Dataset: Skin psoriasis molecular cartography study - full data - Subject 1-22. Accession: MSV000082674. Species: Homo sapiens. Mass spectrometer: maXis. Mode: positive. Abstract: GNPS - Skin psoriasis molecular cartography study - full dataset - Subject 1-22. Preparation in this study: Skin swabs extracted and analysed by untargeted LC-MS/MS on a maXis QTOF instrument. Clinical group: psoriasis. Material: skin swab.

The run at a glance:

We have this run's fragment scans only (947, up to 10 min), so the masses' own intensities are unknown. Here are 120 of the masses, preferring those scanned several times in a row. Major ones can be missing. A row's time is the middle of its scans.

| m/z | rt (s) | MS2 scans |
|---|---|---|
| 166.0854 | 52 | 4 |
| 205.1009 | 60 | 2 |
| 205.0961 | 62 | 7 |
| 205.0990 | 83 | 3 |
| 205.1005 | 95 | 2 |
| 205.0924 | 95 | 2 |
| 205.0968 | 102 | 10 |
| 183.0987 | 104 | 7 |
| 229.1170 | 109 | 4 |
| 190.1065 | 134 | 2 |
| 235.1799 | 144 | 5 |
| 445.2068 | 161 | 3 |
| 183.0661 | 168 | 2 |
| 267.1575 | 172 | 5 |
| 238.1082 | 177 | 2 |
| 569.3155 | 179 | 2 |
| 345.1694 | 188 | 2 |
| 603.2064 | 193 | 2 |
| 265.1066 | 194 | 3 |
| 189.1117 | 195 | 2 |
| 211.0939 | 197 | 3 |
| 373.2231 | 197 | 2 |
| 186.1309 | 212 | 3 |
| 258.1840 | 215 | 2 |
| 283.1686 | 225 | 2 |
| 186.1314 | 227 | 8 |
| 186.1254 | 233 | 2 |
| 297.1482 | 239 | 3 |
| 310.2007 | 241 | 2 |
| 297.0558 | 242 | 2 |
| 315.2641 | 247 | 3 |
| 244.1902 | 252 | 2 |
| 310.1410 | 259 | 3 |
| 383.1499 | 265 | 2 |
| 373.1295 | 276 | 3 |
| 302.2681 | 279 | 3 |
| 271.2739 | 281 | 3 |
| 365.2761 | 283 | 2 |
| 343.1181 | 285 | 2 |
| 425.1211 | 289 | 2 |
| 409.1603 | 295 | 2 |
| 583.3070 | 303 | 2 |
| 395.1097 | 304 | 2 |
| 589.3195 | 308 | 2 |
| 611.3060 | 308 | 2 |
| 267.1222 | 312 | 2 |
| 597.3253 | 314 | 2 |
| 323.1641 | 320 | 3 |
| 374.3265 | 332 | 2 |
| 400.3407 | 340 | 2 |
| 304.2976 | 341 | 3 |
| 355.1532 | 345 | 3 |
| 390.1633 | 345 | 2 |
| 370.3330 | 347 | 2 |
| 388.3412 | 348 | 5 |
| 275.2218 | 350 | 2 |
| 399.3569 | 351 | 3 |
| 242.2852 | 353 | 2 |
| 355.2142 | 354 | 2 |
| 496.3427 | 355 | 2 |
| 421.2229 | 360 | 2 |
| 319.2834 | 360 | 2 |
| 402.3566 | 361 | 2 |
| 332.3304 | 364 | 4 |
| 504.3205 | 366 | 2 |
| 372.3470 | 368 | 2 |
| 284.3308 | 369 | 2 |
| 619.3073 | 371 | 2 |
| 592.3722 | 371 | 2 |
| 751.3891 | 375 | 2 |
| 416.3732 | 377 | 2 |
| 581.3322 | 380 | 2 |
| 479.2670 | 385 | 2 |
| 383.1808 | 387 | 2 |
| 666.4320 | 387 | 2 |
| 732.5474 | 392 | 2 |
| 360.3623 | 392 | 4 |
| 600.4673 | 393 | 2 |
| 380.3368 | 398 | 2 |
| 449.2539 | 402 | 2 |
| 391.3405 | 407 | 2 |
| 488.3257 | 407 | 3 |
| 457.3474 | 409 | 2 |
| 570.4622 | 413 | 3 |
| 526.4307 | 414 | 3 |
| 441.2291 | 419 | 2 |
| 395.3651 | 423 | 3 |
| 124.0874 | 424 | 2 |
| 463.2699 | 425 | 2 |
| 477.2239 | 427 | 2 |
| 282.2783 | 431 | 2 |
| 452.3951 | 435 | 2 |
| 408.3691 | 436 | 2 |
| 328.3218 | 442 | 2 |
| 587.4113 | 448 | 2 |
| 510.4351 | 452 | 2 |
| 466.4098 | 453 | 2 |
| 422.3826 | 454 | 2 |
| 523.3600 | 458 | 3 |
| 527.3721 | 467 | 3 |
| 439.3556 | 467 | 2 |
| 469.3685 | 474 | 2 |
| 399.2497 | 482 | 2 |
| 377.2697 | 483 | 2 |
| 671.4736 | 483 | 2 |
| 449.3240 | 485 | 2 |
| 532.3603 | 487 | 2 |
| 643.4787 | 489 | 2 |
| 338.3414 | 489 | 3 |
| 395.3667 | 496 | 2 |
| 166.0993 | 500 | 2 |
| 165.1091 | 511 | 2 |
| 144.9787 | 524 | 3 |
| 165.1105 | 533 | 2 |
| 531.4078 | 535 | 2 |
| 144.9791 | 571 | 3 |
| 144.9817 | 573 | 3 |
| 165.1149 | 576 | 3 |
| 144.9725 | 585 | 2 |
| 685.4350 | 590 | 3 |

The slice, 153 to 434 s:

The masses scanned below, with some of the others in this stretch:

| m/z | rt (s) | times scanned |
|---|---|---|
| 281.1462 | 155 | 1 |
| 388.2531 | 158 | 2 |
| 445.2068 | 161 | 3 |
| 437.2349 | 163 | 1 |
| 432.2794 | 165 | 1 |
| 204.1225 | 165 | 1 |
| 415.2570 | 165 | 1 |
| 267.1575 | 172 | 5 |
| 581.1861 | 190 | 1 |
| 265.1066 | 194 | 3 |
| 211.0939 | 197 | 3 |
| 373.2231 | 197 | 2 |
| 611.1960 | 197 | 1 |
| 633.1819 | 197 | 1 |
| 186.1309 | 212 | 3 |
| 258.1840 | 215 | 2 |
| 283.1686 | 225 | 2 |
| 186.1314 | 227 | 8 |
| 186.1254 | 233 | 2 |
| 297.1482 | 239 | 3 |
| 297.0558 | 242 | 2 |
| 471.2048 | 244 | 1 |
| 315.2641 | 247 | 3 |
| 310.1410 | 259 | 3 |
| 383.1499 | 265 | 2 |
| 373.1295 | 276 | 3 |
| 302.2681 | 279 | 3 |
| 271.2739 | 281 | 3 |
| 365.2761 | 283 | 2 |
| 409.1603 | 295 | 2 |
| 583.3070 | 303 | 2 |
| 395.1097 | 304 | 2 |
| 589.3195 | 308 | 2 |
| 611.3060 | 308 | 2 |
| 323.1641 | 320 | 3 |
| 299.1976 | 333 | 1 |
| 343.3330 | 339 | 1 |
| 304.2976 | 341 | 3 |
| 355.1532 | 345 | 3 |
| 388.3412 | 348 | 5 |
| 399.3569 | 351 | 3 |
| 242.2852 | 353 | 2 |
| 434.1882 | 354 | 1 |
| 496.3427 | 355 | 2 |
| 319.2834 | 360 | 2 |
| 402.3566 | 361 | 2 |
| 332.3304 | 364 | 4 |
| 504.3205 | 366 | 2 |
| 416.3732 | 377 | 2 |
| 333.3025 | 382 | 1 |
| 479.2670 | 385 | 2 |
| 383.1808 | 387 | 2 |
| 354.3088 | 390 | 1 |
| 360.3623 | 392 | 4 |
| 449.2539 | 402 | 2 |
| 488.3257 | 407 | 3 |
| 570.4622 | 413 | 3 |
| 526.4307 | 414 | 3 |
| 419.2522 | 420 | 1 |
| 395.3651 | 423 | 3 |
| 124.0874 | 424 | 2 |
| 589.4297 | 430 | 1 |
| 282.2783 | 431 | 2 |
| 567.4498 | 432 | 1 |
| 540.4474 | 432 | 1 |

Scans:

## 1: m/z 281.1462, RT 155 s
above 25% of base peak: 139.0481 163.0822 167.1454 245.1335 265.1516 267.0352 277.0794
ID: Tentative composition C12H22N2NaO4+.

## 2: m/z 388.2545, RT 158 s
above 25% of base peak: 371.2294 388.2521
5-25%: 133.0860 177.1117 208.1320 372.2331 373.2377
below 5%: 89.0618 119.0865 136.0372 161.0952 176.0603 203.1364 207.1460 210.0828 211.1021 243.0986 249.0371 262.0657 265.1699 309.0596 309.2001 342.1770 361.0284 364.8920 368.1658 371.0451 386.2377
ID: [M+NH4]+ of C16H34O9, probably Octaethylene glycol, OCCOCCOCCOCCOCCOCCOCCOCCO. Likely class: Organooxygen compounds.
Structure candidates for C16H34O9 [M+NH4]+, most likely first:
  Octaethylene glycol, OCCOCCOCCOCCOCCOCCOCCOCCO (0.84)
  something else (0.16)
Peaks:
  119.0865: C9H11+
  133.0860: C6H13O3+ (piece *CCOCCOCCO)
  177.1117: C8H17O4+ (piece *CCOCCOCCOCCO)
  208.1320: C12H18NO2+
  371.2294: C16H35O9+ (loss of NH3)
  388.2521: C16H38NO9+ precursor

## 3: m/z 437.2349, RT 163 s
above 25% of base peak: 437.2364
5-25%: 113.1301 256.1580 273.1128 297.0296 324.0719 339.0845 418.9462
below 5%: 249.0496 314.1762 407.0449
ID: Composition C18H38NaO10+; not identified further. Another ion of the same compound would help confirm this.

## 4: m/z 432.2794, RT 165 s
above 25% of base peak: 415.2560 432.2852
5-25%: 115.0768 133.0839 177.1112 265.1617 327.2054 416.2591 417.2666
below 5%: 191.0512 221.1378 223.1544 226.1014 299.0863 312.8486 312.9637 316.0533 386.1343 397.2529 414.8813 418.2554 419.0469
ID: Tentative composition C18H42NO10+. Another ion of the same compound would help confirm this.
Peaks:
  177.1112: C8H17O4+
  415.2560: C18H39O10+ (loss of NH3)

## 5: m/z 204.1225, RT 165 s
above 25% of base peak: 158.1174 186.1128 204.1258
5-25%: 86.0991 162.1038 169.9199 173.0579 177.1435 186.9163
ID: Precursor loses H2O to 186.1128, CH2O2 to 158.1174. Candidate ion formulas, none certain: C9H18NO4+ 0.92. The first would be C9H17NO4 as [M+H]+. If C9H18NO4+: assigned product ions: 186.1128 C9H16NO3+, 158.1174 C8H16NO2+.

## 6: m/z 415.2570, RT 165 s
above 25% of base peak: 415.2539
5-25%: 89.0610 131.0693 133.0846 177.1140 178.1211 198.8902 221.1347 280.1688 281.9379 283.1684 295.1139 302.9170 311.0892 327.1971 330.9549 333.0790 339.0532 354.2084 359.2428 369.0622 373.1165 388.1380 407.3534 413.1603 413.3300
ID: Composition C18H39O10+; not identified further. This scan alone may not settle the call.

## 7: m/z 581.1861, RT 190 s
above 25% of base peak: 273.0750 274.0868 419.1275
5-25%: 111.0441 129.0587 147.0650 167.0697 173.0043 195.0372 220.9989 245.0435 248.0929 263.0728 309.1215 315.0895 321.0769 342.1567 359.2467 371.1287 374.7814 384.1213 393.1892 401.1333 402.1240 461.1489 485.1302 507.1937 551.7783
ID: Composition C27H33O14+; not identified further.

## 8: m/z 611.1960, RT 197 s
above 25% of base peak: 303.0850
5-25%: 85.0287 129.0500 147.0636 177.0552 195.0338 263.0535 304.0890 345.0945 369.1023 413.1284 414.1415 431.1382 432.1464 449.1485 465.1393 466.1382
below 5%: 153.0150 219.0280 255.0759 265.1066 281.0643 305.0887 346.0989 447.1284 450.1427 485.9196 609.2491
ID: Tentative: Hesperidin (C28H34O15, [M+H]+), COc1ccc(C2CC(=O)c3c(O)cc(OC4OC(COC5OC(C)C(O)C(O)C5O)C(O)C(O)C4O)cc3O2)cc1O, or a close isomer. The spectrum does not separate it from Neohesperidin (COc1ccc(C2CC(=O)c3c(O)cc(OC4OC(CO)C(O)C(O)C4OC4OC(C)C(O)C(O)C4O)cc3O2)cc1O). (Phenylpropanoids and polyketides / Flavonoids).
Peaks:
  85.0287: C4H5O2+
  177.0552: C10H9O3+
  219.0280: C11H7O5+
  263.0535: C13H11O6+
  303.0850: C16H15O6+
  345.0945: C18H17O7+
  369.1023: C13H21O12+
  413.1284: C15H25O13+
  431.1382: C15H27O14+
  447.1284: C22H23O10+
  465.1393: C22H25O11+

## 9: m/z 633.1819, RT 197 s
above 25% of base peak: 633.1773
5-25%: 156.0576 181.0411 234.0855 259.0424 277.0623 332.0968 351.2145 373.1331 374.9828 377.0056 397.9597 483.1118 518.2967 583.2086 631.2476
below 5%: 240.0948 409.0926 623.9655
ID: Comes out with scan 8, and together they fit one molecule, C28H34O15, as [M+H]+ there and [M+Na]+ here. Tentatively Hesperidin, COc1ccc(C2CC(=O)c3c(O)cc(OC4OC(COC5OC(C)C(O)C(O)C5O)C(O)C(O)C4O)cc3O2)cc1O or a related isomer (C28H34O15, [M+Na]+). Likely class: Flavonoids. Another ion of the same compound would help confirm this.
Peaks:
  156.0576: C11H8O+•
  234.0855: C11H15NaO4+•
  259.0424: C8H12NaO8+
  373.1331: C13H25O12+
  409.0926: C13H22NaO13+
  633.1773: C28H34NaO15+ precursor

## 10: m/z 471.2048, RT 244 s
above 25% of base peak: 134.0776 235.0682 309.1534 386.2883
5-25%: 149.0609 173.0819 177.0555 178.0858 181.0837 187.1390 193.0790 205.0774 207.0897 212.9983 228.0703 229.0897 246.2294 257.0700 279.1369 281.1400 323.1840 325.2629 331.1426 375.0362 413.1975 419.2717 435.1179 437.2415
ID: Tentative composition C26H31O8+. This scan alone may not settle the call. Some main peaks are unassigned, so the spectrum may be mixed.

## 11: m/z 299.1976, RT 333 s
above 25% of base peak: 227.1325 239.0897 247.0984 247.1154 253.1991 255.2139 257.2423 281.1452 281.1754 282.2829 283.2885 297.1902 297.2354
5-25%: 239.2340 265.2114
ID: Tentative composition C18H28NaO2+. Another ion of the same compound would help confirm this. Some main peaks are unassigned, so the spectrum may be mixed.

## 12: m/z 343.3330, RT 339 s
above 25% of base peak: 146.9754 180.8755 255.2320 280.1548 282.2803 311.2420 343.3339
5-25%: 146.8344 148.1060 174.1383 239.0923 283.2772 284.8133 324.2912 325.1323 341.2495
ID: Composition C20H43N2O2+; not identified further. This scan alone may not settle the call.

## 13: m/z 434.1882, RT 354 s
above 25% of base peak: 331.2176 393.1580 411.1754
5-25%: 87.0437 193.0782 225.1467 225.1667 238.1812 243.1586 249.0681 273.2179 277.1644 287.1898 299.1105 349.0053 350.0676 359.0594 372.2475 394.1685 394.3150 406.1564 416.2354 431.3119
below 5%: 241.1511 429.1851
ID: Precursor loses C2H4 to 406.1564. Low-mass fragments fit 87.0437 C4H7O2+.

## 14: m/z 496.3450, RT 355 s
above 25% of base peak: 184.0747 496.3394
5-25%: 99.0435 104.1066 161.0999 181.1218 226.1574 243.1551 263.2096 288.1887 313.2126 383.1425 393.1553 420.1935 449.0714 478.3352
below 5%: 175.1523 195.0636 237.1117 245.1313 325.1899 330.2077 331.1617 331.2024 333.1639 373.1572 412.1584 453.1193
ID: Precursor loses H2O to 478.3352. Candidate ion formulas, none certain: C28H50NO4S+ 0.56. The first would be C28H49NO4S as [M+H]+. If C28H50NO4S+: fragment formulas: 478.3352 C28H48NO3S+, 330.2077 C17H32NO3S+, 245.1313 C19H17+, 237.1117 C13H17O4+, 226.1574 C16H20N+, 195.0636 C10H11O4+, 184.0747 C12H10NO+, 181.1218 C11H17O2+, 175.1523 C10H23S+, 161.0999 C8H17OS+, 104.1066 C5H14NO+, 99.0435 C5H7O2+.

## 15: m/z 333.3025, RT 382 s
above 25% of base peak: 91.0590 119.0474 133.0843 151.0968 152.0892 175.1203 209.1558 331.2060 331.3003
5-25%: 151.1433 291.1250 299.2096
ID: Tentative composition C19H41O4+. This scan alone may not settle the call.

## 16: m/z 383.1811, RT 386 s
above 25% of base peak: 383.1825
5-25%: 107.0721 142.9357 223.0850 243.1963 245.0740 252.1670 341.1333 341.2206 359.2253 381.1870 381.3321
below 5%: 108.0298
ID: Tentative composition C19H23N6O3+.

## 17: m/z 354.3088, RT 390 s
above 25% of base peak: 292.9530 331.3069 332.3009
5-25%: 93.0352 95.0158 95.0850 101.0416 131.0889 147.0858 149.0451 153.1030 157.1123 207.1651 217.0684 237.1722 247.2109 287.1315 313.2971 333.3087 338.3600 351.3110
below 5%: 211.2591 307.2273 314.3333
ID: Low-mass fragments fit 153.1030 C8H13N2O+, 95.0850 C7H11+.

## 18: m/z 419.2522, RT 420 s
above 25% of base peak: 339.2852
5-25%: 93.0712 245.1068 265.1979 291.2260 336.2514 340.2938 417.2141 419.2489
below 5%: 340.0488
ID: Tentatively the lipid PA O-16:0 (C19H41O6P, [M+Na]+).
Peaks:
  339.2852: C19H40NaO3+ (loss of HPO3)
  419.2489: C19H41NaO6P+ precursor

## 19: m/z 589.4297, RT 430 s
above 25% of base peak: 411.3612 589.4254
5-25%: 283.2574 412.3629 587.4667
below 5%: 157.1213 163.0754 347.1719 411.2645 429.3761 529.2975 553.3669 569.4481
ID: Tentatively CCCCCCCCCCCCCCOCCOCCOCCOCCOCCOCCOCCOCCO or a related isomer (C30H62O9, [M+Na]+). Another ion of the same compound would help confirm this.

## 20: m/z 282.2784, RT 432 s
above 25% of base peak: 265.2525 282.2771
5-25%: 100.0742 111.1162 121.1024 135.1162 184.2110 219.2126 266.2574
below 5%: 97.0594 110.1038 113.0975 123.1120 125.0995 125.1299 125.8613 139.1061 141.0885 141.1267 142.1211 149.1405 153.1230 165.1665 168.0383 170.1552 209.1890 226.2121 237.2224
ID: Composition C18H36NO+; not identified further. This scan alone may not settle the call.

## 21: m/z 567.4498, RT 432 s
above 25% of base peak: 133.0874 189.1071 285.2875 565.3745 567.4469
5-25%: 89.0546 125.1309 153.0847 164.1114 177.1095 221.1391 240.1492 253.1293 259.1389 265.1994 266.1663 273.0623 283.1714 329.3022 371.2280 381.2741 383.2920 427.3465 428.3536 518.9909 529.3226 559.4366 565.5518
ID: Comes out with scan 19, and together they fit one molecule, C30H62O9, as [M+Na]+ there and [M+H]+ here. So this ion is probably C30H63O9+.

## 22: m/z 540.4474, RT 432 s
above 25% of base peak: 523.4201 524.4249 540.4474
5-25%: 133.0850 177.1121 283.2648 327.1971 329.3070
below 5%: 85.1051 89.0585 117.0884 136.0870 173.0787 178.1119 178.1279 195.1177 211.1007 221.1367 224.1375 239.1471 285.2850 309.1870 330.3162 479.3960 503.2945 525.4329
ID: Tentatively CCCCCCCCCCCCCCOCCOCCOCCOCCOCCOCCOCCO or a related isomer (C28H58O8, [M+NH4]+).
Peaks:
  283.2648: C18H35O2+
  523.4201: C28H59O8+ (loss of NH3)
  540.4474: C28H62NO8+ precursor

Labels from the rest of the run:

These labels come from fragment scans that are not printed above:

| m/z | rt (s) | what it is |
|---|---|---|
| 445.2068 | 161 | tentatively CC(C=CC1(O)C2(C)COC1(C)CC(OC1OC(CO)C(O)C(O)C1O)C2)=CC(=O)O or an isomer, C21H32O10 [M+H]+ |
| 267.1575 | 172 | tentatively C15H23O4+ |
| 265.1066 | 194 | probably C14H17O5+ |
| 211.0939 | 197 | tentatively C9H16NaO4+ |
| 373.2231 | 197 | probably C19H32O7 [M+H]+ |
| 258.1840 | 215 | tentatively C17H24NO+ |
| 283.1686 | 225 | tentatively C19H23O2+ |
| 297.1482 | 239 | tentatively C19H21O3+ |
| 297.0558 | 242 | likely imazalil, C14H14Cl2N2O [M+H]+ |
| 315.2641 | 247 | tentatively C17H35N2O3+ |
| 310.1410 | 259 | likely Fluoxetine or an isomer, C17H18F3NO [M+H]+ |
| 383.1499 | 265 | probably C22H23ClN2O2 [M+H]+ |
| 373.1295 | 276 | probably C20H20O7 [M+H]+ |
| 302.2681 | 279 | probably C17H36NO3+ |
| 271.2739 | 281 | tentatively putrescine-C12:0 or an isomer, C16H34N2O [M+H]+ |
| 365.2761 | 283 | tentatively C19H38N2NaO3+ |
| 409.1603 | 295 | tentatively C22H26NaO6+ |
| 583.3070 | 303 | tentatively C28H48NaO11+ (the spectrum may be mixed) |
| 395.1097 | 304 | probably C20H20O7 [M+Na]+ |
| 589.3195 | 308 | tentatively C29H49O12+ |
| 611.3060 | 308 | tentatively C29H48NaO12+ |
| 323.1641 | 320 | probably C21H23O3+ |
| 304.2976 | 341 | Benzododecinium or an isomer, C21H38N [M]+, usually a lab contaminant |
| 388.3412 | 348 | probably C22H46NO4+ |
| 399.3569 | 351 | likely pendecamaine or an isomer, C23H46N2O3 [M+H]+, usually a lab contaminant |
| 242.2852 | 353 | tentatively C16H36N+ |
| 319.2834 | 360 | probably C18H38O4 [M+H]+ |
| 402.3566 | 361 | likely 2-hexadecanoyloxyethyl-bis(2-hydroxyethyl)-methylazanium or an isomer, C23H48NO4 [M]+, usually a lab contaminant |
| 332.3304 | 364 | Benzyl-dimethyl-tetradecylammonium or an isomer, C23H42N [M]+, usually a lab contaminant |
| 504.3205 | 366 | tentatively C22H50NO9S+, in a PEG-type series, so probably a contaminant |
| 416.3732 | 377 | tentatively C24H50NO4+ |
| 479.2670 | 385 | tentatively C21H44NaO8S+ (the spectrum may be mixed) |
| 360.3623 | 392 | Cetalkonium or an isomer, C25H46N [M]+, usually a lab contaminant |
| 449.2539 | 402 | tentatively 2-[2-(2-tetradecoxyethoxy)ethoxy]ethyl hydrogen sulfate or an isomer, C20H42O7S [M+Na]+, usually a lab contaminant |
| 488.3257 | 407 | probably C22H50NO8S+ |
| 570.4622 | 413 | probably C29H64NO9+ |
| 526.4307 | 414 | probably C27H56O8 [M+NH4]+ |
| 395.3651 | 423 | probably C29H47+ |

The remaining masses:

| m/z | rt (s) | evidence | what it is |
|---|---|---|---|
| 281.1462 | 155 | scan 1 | tentatively C12H22N2NaO4+ |
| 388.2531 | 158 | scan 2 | likely Octaethylene glycol, C16H34O9 [M+NH4]+, usually a lab contaminant |
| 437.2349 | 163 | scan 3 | probably C18H38NaO10+ |
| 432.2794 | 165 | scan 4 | tentatively C18H42NO10+ |
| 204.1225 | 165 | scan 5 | not assigned |
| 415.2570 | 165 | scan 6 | probably C18H39O10+ |
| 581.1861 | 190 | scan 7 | probably C27H33O14+ |
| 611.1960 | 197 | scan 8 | tentatively Hesperidin or an isomer, C28H34O15 [M+H]+ |
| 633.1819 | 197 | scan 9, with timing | probably [M+Na]+ of the molecule that gives 611.1960 (tentatively Hesperidin or an isomer) |
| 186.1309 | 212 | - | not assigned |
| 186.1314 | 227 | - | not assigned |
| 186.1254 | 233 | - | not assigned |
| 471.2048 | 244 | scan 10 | tentatively C26H31O8+ (the spectrum may be mixed) |
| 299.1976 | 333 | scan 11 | tentatively C18H28NaO2+ (the spectrum may be mixed) |
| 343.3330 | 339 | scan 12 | probably C20H43N2O2+ |
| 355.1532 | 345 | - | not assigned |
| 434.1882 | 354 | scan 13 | not assigned |
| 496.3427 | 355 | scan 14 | not assigned |
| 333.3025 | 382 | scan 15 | tentatively C19H41O4+ |
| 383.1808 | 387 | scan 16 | tentatively C19H23N6O3+ |
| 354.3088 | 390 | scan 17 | not assigned |
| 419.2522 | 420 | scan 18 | tentatively PA O-16:0, C19H41O6P [M+Na]+ |
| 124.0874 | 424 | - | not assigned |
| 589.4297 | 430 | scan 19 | tentatively CCCCCCCCCCCCCCOCCOCCOCCOCCOCCOCCOCCOCCO or an isomer, C30H62O9 [M+Na]+, usually a lab contaminant |
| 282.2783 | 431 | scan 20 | probably C18H36NO+ |
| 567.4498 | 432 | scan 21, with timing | probably [M+H]+ of the molecule that gives 589.4297 (tentatively CCCCCCCCCCCCCCOCCOCCOCCOCCOCCOCCOCCOCCO or an isomer), usually a lab contaminant |
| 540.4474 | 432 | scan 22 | tentatively CCCCCCCCCCCCCCOCCOCCOCCOCCOCCOCCOCCO or an isomer, C28H58O8 [M+NH4]+, usually a lab contaminant |

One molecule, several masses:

- At 197 s, 2 masses probably come from one molecule, tentatively Hesperidin or an isomer (C28H34O15): 611.1960 [M+H]+ and 633.1819 [M+Na]+.
- At 430 s, 2 masses probably come from one molecule, tentatively CCCCCCCCCCCCCCOCCOCCOCCOCCOCCOCCOCCOCCO or an isomer (C30H62O9), usually a lab contaminant: 589.4297 [M+Na]+ and 567.4498 [M+H]+.